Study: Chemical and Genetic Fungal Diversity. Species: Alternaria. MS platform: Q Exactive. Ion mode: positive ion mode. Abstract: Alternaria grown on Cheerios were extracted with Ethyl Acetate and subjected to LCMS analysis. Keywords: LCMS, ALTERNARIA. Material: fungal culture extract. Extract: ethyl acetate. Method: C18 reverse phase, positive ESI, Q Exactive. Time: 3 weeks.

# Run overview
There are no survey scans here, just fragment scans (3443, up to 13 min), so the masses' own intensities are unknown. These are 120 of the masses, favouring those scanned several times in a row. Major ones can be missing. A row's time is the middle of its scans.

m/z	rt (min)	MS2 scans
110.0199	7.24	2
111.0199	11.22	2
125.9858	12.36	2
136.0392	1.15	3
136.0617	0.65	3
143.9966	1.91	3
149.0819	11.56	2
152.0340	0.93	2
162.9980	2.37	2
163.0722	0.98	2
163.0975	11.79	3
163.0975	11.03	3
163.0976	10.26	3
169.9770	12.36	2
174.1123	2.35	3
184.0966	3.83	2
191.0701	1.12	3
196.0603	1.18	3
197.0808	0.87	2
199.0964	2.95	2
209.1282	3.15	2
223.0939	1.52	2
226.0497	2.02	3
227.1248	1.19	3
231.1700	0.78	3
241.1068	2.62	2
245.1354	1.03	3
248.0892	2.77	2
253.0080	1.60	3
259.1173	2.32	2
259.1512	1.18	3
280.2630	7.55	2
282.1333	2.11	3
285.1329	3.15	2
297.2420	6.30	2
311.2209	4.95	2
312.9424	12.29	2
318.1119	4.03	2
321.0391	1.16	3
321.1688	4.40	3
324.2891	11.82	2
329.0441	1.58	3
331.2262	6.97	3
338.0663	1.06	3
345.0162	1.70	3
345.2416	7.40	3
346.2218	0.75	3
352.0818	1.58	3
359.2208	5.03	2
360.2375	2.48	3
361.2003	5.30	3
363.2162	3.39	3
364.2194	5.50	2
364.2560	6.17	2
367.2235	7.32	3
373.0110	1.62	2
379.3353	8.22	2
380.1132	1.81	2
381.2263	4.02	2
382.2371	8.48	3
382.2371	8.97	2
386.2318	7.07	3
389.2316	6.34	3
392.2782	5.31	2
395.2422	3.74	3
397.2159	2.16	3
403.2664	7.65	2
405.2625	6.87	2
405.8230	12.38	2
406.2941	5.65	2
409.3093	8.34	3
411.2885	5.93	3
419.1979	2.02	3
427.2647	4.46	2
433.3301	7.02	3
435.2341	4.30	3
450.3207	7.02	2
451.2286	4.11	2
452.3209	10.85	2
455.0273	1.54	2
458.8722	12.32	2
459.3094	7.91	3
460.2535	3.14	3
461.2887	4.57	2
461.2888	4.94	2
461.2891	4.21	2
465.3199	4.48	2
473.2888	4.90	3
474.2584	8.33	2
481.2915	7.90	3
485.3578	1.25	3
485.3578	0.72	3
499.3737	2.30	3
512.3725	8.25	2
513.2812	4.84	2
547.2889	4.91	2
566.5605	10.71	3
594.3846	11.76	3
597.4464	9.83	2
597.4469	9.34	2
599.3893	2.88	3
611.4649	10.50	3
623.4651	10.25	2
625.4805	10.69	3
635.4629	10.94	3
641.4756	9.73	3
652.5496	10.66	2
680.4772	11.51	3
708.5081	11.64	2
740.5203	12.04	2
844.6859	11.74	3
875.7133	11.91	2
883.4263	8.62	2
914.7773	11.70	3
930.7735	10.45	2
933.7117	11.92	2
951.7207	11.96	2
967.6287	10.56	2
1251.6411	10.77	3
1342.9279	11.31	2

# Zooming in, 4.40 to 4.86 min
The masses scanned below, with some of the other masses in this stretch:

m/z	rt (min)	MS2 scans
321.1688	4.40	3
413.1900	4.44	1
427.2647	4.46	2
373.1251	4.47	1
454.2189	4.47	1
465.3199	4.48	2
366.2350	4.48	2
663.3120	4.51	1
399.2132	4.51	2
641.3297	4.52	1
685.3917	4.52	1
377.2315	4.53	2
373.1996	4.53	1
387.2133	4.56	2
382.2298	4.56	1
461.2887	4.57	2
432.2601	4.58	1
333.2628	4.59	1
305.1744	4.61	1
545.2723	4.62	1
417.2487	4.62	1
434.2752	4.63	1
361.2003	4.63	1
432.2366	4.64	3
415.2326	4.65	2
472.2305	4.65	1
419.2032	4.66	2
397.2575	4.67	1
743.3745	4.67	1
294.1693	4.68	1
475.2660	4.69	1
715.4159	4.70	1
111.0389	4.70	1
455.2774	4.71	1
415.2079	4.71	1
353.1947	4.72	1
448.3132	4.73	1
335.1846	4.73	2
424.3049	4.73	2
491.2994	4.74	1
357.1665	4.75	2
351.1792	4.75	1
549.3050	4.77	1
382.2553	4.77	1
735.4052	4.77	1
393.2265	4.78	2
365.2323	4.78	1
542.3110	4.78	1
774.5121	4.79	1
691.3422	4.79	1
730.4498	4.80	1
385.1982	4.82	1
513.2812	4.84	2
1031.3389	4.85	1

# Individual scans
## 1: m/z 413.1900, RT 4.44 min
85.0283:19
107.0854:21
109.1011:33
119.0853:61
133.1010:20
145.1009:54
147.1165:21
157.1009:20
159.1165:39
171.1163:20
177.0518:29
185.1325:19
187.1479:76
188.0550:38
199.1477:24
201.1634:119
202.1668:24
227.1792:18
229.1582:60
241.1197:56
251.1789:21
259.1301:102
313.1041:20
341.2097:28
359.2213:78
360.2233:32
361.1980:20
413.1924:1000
Fragments with one fitting formula: 171.1163 C13H15+, 159.1165 C12H15+, 157.1009 C12H13+, 147.1165 C11H15+, 145.1009 C11H13+, 133.1010 C10H13+, 119.0853 C9H11+, 109.1011 C8H13+, 107.0854 C8H11+, 85.0283 C4H5O2+.

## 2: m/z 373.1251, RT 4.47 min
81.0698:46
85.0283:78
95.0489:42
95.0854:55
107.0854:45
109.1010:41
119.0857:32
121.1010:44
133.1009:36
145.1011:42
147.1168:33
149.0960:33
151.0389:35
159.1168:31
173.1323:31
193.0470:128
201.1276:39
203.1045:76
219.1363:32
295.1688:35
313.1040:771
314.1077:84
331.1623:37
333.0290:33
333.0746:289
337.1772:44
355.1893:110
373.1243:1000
Likely formula C18H22O7 ([M+Na]+, ion C18H22NaO7+).
Assigned peaks: m/z 373.1243 C18H22NaO7+ precursor; m/z 313.1040 C16H18NaO5+; m/z 203.1045 C11H16NaO2+; m/z 201.1276 C14H17O+; m/z 193.0470 C8H10NaO4+; m/z 173.1323 C13H17+; m/z 151.0389 C8H7O3+; m/z 149.0960 C10H13O+; m/z 147.1168 C11H15+; m/z 145.1011 C11H13+; m/z 133.1009 C10H13+; m/z 119.0857 C9H11+; m/z 109.1010 C8H13+; m/z 107.0854 C8H11+; m/z 95.0854 C7H11+; m/z 95.0489 C6H7O+; m/z 85.0283 C4H5O2+; m/z 81.0698 C6H9+

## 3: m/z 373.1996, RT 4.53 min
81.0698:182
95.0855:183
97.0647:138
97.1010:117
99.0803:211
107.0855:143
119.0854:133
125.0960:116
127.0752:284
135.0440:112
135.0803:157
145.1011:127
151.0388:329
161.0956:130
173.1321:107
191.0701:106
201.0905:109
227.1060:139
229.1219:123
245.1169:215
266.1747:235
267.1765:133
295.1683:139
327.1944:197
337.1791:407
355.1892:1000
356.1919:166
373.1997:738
Composition C22H29O5+; not identified further.
Assigned peaks: m/z 373.1997 C22H29O5+ precursor; m/z 355.1892 C22H27O4+; m/z 337.1791 C22H25O3+; m/z 327.1944 C21H27O3+; m/z 295.1683 C20H23O2+; m/z 245.1169 C15H17O3+; m/z 229.1219 C15H17O2+; m/z 227.1060 C15H15O2+; m/z 201.0905 C13H13O2+; m/z 191.0701 C11H11O3+; m/z 173.1321 C13H17+; m/z 161.0956 C11H13O+; m/z 151.0388 C8H7O3+; m/z 145.1011 C11H13+; m/z 135.0803 C9H11O+; m/z 135.0440 C8H7O2+; m/z 127.0752 C7H11O2+; m/z 125.0960 C8H13O+; m/z 119.0854 C9H11+; m/z 107.0855 C8H11+; m/z 99.0803 C6H11O+; m/z 97.1010 C7H13+; m/z 97.0647 C6H9O+; m/z 95.0855 C7H11+; m/z 81.0698 C6H9+

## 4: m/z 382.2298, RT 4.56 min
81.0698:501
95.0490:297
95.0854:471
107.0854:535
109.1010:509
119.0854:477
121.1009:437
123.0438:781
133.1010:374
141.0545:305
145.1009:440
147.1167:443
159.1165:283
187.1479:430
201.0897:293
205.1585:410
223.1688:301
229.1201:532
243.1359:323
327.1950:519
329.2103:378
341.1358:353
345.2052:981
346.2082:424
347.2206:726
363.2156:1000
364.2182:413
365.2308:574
Best ion formula, uncertain: C21H33O6+. What was isolated is the M+1 isotope of that ion.

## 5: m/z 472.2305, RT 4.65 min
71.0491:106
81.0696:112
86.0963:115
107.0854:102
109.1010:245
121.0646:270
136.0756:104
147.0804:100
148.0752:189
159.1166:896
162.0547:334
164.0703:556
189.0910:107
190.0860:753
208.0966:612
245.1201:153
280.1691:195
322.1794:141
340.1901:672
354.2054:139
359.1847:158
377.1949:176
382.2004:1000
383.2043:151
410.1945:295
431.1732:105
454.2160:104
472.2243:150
Composition C26H34NO7+; not identified further.
Assigned peaks: m/z 410.1945 C24H28NO5+; m/z 382.2004 C23H28NO4+; m/z 377.1949 C21H29O6+; m/z 359.1847 C21H27O5+; m/z 354.2054 C22H28NO3+; m/z 340.1901 C21H26NO3+; m/z 322.1794 C21H24NO2+; m/z 280.1691 C19H22NO+; m/z 245.1201 C18H15N+•; m/z 208.0966 C11H14NO3+; m/z 190.0860 C11H12NO2+; m/z 189.0910 C12H13O2+; m/z 164.0703 C9H10NO2+; m/z 162.0547 C9H8NO2+; m/z 159.1166 C12H15+; m/z 148.0752 C9H10NO+; m/z 147.0804 C10H11O+; m/z 136.0756 C8H10NO+; m/z 121.0646 C8H9O+; m/z 109.1010 C8H13+; m/z 107.0854 C8H11+; m/z 86.0963 C5H12N+; m/z 81.0696 C6H9+; m/z 71.0491 C4H7O+

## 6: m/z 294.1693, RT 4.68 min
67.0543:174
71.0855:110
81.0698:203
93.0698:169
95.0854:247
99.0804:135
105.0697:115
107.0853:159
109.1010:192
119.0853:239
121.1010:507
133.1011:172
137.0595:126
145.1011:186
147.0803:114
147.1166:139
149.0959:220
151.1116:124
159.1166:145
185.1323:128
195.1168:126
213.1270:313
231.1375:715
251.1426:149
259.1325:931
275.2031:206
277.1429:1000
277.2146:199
Likely formula C16H20O4 ([M+NH4]+, ion C16H24NO4+).
Assigned peaks: m/z 277.1429 C16H21O4+; m/z 259.1325 C16H19O3+; m/z 231.1375 C15H19O2+; m/z 213.1270 C15H17O+; m/z 195.1168 C15H15+; m/z 185.1323 C14H17+; m/z 159.1166 C12H15+; m/z 151.1116 C10H15O+; m/z 149.0959 C10H13O+; m/z 147.1166 C11H15+; m/z 147.0803 C10H11O+; m/z 145.1011 C11H13+; m/z 137.0595 C8H9O2+; m/z 133.1011 C10H13+; m/z 119.0853 C9H11+; m/z 109.1010 C8H13+; m/z 107.0853 C8H11+; m/z 105.0697 C8H9+; m/z 99.0804 C6H11O+; m/z 95.0854 C7H11+; m/z 93.0698 C7H9+; m/z 81.0698 C6H9+; m/z 71.0855 C5H11+; m/z 67.0543 C5H7+
Candidates for C16H20O4 [M+NH4]+, with the chance of each: CC1=C(C)C(=O)C(CCC2(C)CCC(=O)O2)=C(C)C1=O 0.13; not listed 0.87

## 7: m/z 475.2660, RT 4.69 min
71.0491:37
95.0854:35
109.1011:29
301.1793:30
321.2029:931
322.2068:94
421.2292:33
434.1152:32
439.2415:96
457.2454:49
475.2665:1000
Best ion formula, uncertain: C25H40NaO7+.
Assigned peaks: m/z 475.2665 C25H40NaO7+ precursor; m/z 321.2029 C17H30NaO4+

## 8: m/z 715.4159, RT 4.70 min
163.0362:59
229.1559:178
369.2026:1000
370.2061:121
Best ion formula, uncertain: C42H60NaO8+.
Assigned peaks: m/z 369.2026 C21H30NaO4+; m/z 229.1559 C14H22NaO+; m/z 163.0362 C7H8NaO3+

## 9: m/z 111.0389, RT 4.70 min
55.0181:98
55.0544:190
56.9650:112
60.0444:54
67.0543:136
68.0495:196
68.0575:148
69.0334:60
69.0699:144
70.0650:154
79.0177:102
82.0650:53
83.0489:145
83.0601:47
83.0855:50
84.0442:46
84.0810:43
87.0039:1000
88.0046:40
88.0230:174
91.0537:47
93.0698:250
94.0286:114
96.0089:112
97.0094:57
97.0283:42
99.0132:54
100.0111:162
Fragments with one fitting formula: 60.0444 C2H6NO+.

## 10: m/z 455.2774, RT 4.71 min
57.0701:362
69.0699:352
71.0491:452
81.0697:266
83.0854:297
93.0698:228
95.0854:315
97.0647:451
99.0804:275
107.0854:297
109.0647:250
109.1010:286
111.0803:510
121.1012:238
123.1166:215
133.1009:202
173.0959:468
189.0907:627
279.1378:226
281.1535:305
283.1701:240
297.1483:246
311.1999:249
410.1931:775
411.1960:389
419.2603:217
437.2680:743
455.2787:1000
Best ion formula, uncertain: C28H39O5+.
Assigned peaks: m/z 455.2787 C28H39O5+ precursor; m/z 437.2680 C28H37O4+; m/z 311.1999 C21H27O2+; m/z 297.1483 C19H21O3+; m/z 281.1535 C19H21O2+; m/z 279.1378 C19H19O2+; m/z 189.0907 C12H13O2+; m/z 173.0959 C12H13O+; m/z 133.1009 C10H13+; m/z 123.1166 C9H15+; m/z 111.0803 C7H11O+; m/z 109.1010 C8H13+; m/z 109.0647 C7H9O+; m/z 107.0854 C8H11+; m/z 99.0804 C6H11O+; m/z 97.0647 C6H9O+; m/z 95.0854 C7H11+; m/z 93.0698 C7H9+; m/z 83.0854 C6H11+; m/z 81.0697 C6H9+; m/z 71.0491 C4H7O+; m/z 69.0699 C5H9+; m/z 57.0701 C4H9+

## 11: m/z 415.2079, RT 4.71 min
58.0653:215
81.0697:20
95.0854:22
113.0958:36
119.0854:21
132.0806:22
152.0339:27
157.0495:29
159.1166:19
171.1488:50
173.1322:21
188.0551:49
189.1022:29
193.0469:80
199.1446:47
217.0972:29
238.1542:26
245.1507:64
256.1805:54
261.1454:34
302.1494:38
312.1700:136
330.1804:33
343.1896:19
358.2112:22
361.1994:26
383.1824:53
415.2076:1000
Likely formula C22H32O6 ([M+Na]+, ion C22H32NaO6+).
Assigned peaks: m/z 415.2076 C22H32NaO6+ precursor; m/z 383.1824 C21H28NaO5+; m/z 361.1994 C21H29O5+; m/z 358.2112 C20H31NaO4+•; m/z 343.1896 C21H27O4+; m/z 330.1804 C18H27NaO4+•; m/z 312.1700 C18H25NaO3+•; m/z 302.1494 C16H23NaO4+•; m/z 261.1454 C14H22NaO3+; m/z 245.1507 C14H22NaO2+; m/z 193.0469 C8H10NaO4+; m/z 173.1322 C13H17+; m/z 159.1166 C12H15+; m/z 157.0495 C7H9O4+; m/z 119.0854 C9H11+; m/z 113.0958 C7H13O+; m/z 95.0854 C7H11+; m/z 81.0697 C6H9+

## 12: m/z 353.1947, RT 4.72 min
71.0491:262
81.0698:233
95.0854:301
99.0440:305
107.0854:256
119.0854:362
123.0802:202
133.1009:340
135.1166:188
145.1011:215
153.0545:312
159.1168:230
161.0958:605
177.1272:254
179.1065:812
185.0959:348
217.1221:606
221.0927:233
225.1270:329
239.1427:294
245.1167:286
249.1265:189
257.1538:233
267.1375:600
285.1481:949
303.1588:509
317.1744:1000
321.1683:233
Composition C19H29O6+; not identified further.
Assigned peaks: m/z 321.1683 C18H25O5+; m/z 317.1744 C19H25O4+; m/z 303.1588 C18H23O4+; m/z 285.1481 C18H21O3+; m/z 267.1375 C18H19O2+; m/z 257.1538 C17H21O2+; m/z 249.1265 C18H17O+; m/z 239.1427 C17H19O+; m/z 225.1270 C16H17O+; m/z 217.1221 C14H17O2+; m/z 185.0959 C13H13O+; m/z 179.1065 C11H15O2+; m/z 177.1272 C12H17O+; m/z 161.0958 C11H13O+; m/z 159.1168 C12H15+; m/z 153.0545 C8H9O3+; m/z 145.1011 C11H13+; m/z 135.1166 C10H15+; m/z 133.1009 C10H13+; m/z 123.0802 C8H11O+; m/z 119.0854 C9H11+; m/z 107.0854 C8H11+; m/z 99.0440 C5H7O2+; m/z 95.0854 C7H11+; m/z 81.0698 C6H9+; m/z 71.0491 C4H7O+

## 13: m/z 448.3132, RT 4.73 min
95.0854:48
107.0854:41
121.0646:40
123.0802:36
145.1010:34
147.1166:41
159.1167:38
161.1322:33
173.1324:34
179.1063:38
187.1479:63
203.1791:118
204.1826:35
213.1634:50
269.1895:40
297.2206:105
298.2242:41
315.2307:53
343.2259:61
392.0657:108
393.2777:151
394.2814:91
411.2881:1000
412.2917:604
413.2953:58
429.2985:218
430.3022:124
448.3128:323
Neutral losses: H2O to 430.3022, 2 H2O to 412.2917.

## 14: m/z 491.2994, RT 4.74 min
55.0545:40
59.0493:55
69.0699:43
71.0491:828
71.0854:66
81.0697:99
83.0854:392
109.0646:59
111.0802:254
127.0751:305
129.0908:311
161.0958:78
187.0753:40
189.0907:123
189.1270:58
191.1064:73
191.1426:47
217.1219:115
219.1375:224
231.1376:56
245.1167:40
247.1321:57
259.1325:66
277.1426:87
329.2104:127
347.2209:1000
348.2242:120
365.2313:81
Best ion formula, uncertain: C28H43O7+.
Assigned peaks: m/z 365.2313 C21H33O5+; m/z 347.2209 C21H31O4+; m/z 329.2104 C21H29O3+; m/z 277.1426 C16H21O4+; m/z 259.1325 C16H19O3+; m/z 247.1321 C15H19O3+; m/z 245.1167 C15H17O3+; m/z 231.1376 C15H19O2+; m/z 219.1375 C14H19O2+; m/z 217.1219 C14H17O2+; m/z 191.1426 C13H19O+; m/z 191.1064 C12H15O2+; m/z 189.1270 C13H17O+; m/z 189.0907 C12H13O2+; m/z 187.0753 C12H11O2+; m/z 161.0958 C11H13O+; m/z 129.0908 C7H13O2+; m/z 127.0751 C7H11O2+; m/z 111.0802 C7H11O+; m/z 109.0646 C7H9O+; m/z 83.0854 C6H11+; m/z 81.0697 C6H9+; m/z 71.0854 C5H11+; m/z 71.0491 C4H7O+; m/z 69.0699 C5H9+; m/z 59.0493 C3H7O+; m/z 55.0545 C4H7+

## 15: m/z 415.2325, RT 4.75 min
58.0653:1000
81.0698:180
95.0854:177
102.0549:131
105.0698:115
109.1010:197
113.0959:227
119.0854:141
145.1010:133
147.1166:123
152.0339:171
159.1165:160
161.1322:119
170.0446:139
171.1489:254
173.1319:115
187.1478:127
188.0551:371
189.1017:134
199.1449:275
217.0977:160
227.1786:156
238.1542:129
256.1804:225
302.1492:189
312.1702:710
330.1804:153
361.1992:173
[M+H]+ of C22H30N4O4; a weak lead is Tentoxin, CC(C)CC1NC(=O)C(C)N(C)C(=O)CNC(=O)C(=Cc2ccccc2)N(C)C1=O or something close to it. This scan alone may not settle the call.
Assigned peaks: m/z 361.1992 C19H27N3O4+•; m/z 330.1804 C18H24N3O3+; m/z 312.1702 C18H22N3O2+; m/z 302.1492 C16H20N3O3+; m/z 256.1804 C16H22N3+; m/z 238.1542 C12H20N3O2+; m/z 227.1786 C17H23+; m/z 217.0977 C12H13N2O2+; m/z 189.1017 C11H13N2O+; m/z 187.1478 C14H19+; m/z 173.1319 C13H17+; m/z 171.1489 C9H19N2O+; m/z 170.0446 C7H8NO4+; m/z 161.1322 C12H17+; m/z 159.1165 C12H15+; m/z 152.0339 C7H6NO3+; m/z 147.1166 C11H15+; m/z 145.1010 C11H13+; m/z 119.0854 C9H11+; m/z 113.0959 C7H13O+; m/z 109.1010 C8H13+; m/z 105.0698 C8H9+; m/z 102.0549 C4H8NO2+; m/z 95.0854 C7H11+; m/z 81.0698 C6H9+; m/z 58.0653 C3H8N+
Candidates for C22H30N4O4 [M+H]+, with the chance of each: Tentoxin, CC(C)CC1NC(=O)C(C)N(C)C(=O)CNC(=O)C(=Cc2ccccc2)N(C)C1=O 0.20; not listed 0.80

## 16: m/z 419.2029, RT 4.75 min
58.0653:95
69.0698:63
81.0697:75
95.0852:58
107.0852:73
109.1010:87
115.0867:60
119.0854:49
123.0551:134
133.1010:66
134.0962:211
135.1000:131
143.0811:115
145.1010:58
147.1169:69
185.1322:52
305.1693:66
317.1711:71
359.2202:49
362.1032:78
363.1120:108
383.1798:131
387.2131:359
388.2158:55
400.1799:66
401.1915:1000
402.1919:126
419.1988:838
Neutral losses: H2O to 401.1915. Ranked ion formulas (unconfirmed): C19H27N6O5+ 0.57; C18H31N2O9+ 0.20. Top candidate: [M+H]+ of C19H26N6O5. Under C19H27N6O5+: assigned product ions: 401.1915 C19H25N6O4+, 317.1711 C15H21N6O2+, 185.1322 C14H17+, 147.1169 C11H15+, 145.1010 C11H13+, 143.0811 C6H11N2O2+, 134.0962 C9H12N+, 133.1010 C10H13+, 123.0551 C6H7N2O+, 119.0854 C9H11+, 115.0867 C5H11N2O+, 109.1010 C8H13+, 107.0852 C8H11+, 95.0852 C7H11+, 81.0697 C6H9+, 69.0698 C5H9+, 58.0653 C3H8N+.

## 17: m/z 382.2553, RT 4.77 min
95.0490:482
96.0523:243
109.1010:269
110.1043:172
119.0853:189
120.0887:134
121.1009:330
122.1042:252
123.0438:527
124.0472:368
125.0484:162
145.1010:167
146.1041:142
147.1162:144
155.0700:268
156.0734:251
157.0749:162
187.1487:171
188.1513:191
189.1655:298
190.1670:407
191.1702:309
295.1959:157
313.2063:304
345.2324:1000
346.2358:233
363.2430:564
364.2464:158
Fragments with one fitting formula: 155.0700 C8H11O3+, 147.1162 C11H15+, 145.1010 C11H13+, 123.0438 C7H7O2+, 119.0853 C9H11+, 109.1010 C8H13+, 95.0490 C6H7O+.

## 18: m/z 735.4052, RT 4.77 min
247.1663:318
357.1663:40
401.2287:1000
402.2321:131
Likely formula C41H60O10 ([M+Na]+, ion C41H60NaO10+). Another ion of the same compound would help confirm this.
Assigned peaks: m/z 401.2287 C22H34NaO5+; m/z 247.1663 C14H24NaO2+

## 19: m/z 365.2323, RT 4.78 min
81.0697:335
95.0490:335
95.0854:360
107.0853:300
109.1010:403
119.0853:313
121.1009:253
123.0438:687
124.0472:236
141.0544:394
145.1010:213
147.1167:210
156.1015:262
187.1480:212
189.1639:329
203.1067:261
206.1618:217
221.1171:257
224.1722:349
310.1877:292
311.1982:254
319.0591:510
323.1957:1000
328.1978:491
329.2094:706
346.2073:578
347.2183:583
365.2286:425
Likely formula C21H32O5 ([M+H]+, ion C21H33O5+).

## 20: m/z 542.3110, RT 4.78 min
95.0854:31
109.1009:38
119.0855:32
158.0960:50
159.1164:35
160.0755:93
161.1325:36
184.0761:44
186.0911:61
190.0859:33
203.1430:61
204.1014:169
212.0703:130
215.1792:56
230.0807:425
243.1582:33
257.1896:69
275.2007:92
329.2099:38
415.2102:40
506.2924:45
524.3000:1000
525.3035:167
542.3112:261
Likely Milbemycin oxime, CC1=CCC2CC(CC3(CCC(C)C(C)O3)O2)OC(=O)C2C=C(C)C(=NO)C3OCC(=CC=CC(C)C1)C23O or a close isomer (C31H43NO7, [M+H]+).
Assigned peaks: m/z 542.3112 C31H44NO7+ precursor; m/z 524.3000 C31H42NO6+; m/z 275.2007 C18H27O2+; m/z 257.1896 C18H25O+; m/z 230.0807 C13H12NO3+; m/z 215.1792 C16H23+; m/z 212.0703 C13H10NO2+; m/z 204.1014 C12H14NO2+; m/z 203.1430 C14H19O+; m/z 186.0911 C12H12NO+; m/z 184.0761 C12H10NO+; m/z 160.0755 C10H10NO+; m/z 158.0960 C11H12N+
Candidates for C31H43NO7 [M+H]+, with the chance of each: Milbemycin oxime, CC1=CCC2CC(CC3(CCC(C)C(C)O3)O2)OC(=O)C2C=C(C)C(=NO)C3OCC(=CC=CC(C)C1)C23O 0.47; C=CCCC1C(=O)C(C)(C)C(O)CC(=O)OC(c2ccc3oc(CO)nc3c2)CC=C(C)CCCC(C)C1O 0.04; CCC1OC2(CCC1C)CC1CC(CC=CCC(C)C=CC=C3COC4C(=NO)C(C)=CC(C(=O)O1)C34O)O2 0.03; not listed 0.46

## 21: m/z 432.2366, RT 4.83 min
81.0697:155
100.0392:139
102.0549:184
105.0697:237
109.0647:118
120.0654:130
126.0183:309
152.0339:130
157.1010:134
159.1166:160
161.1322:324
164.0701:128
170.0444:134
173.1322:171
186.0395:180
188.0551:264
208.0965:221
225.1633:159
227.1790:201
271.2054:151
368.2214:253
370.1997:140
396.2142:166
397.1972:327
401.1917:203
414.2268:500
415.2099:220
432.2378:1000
Likely formula C24H33NO6 ([M+H]+, ion C24H34NO6+). This scan alone may not settle the call.
Assigned peaks: m/z 432.2378 C24H34NO6+ precursor; m/z 415.2099 C24H31O6+; m/z 414.2268 C24H32NO5+; m/z 370.1997 C22H28NO4+; m/z 368.2214 C23H30NO3+; m/z 271.2054 C19H27O+; m/z 227.1790 C17H23+; m/z 225.1633 C17H21+; m/z 208.0965 C11H14NO3+; m/z 188.0551 C7H10NO5+; m/z 186.0395 C7H8NO5+; m/z 173.1322 C13H17+; m/z 170.0444 C7H8NO4+; m/z 164.0701 C9H10NO2+; m/z 161.1322 C12H17+; m/z 159.1166 C12H15+; m/z 157.1010 C12H13+; m/z 152.0339 C7H6NO3+; m/z 126.0183 C5H4NO3+; m/z 120.0654 C4H10NO3+; m/z 109.0647 C7H9O+; m/z 105.0697 C8H9+; m/z 102.0549 C4H8NO2+; m/z 100.0392 C4H6NO2+; m/z 81.0697 C6H9+

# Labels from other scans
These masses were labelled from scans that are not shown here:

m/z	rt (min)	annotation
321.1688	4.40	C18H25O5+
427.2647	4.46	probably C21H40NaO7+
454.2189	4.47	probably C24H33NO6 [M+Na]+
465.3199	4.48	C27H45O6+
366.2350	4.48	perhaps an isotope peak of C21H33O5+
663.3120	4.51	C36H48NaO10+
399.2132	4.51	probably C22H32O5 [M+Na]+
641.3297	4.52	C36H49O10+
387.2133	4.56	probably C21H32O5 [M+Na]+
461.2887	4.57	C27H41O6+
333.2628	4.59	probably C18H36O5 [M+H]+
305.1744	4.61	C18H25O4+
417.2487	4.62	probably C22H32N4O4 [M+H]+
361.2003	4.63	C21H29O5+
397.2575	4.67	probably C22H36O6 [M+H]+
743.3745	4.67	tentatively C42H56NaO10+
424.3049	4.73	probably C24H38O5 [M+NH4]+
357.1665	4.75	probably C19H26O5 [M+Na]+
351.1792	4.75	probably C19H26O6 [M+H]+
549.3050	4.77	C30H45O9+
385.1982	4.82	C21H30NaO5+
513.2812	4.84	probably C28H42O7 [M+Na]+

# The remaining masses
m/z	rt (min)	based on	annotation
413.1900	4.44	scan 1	not assigned
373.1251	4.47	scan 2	probably C18H22O7 [M+Na]+
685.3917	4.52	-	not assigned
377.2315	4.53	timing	probably [M+H]+ of the molecule that gives 399.2132 (C22H32O5)
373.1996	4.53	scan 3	C22H29O5+
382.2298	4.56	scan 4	perhaps an isotope peak of C21H33O6+
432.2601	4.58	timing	probably [M+NH4]+ of the molecule that gives 415.2326 (tentatively Tentoxin or an isomer)
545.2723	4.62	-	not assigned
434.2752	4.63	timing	probably [M+NH4]+ of the molecule that gives 417.2487 (C22H32N4O4)
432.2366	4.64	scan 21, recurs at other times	probably C24H33NO6 [M+H]+ (perhaps background, or a peak's tail)
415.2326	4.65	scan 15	tentatively Tentoxin or an isomer, C22H30N4O4 [M+H]+
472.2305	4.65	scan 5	C26H34NO7+
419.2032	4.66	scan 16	not assigned
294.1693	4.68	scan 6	probably C16H20O4 [M+NH4]+
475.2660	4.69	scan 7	tentatively C25H40NaO7+
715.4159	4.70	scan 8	tentatively C42H60NaO8+
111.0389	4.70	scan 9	not assigned
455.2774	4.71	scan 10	tentatively C28H39O5+
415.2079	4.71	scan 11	probably C22H32O6 [M+Na]+
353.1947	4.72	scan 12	C19H29O6+
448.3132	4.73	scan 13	not assigned
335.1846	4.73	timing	probably [M+H]+ of the molecule that gives 357.1665 (C19H26O5)
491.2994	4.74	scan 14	tentatively C28H43O7+
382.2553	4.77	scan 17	not assigned
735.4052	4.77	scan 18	probably C41H60O10 [M+Na]+
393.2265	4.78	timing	probably [M+H]+ of the molecule that gives 415.2079 (C22H32O6)
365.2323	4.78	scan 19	probably C21H32O5 [M+H]+
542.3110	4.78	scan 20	likely Milbemycin oxime or an isomer, C31H43NO7 [M+H]+
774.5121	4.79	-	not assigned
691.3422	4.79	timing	probably [2M+Na]+ of the molecule that gives 357.1665 (C19H26O5)
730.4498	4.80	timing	probably [M+NH4]+ of the molecule that gives 735.4052 (C41H60O10)
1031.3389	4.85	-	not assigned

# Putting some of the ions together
- At 4.51 min, 2 masses probably come from one molecule, C22H32O5: 399.2132 [M+Na]+ and 377.2315 [M+H]+.
- At 4.62 min, 2 masses probably come from one molecule, C22H32N4O4: 417.2487 [M+H]+ and 434.2752 [M+NH4]+.
- At 4.65 min, 2 masses probably come from one molecule, tentatively Tentoxin or an isomer (C22H30N4O4): 415.2326 [M+H]+ and 432.2601 [M+NH4]+.
- At 4.71 min, 2 masses probably come from one molecule, C22H32O6: 415.2079 [M+Na]+ and 393.2265 [M+H]+.
- At 4.75 min, 3 masses probably come from one molecule, C19H26O5: 357.1665 [M+Na]+, 335.1846 [M+H]+ and 691.3422 [2M+Na]+.
- At 4.77 min, 2 masses probably come from one molecule, C41H60O10: 735.4052 [M+Na]+ and 730.4498 [M+NH4]+.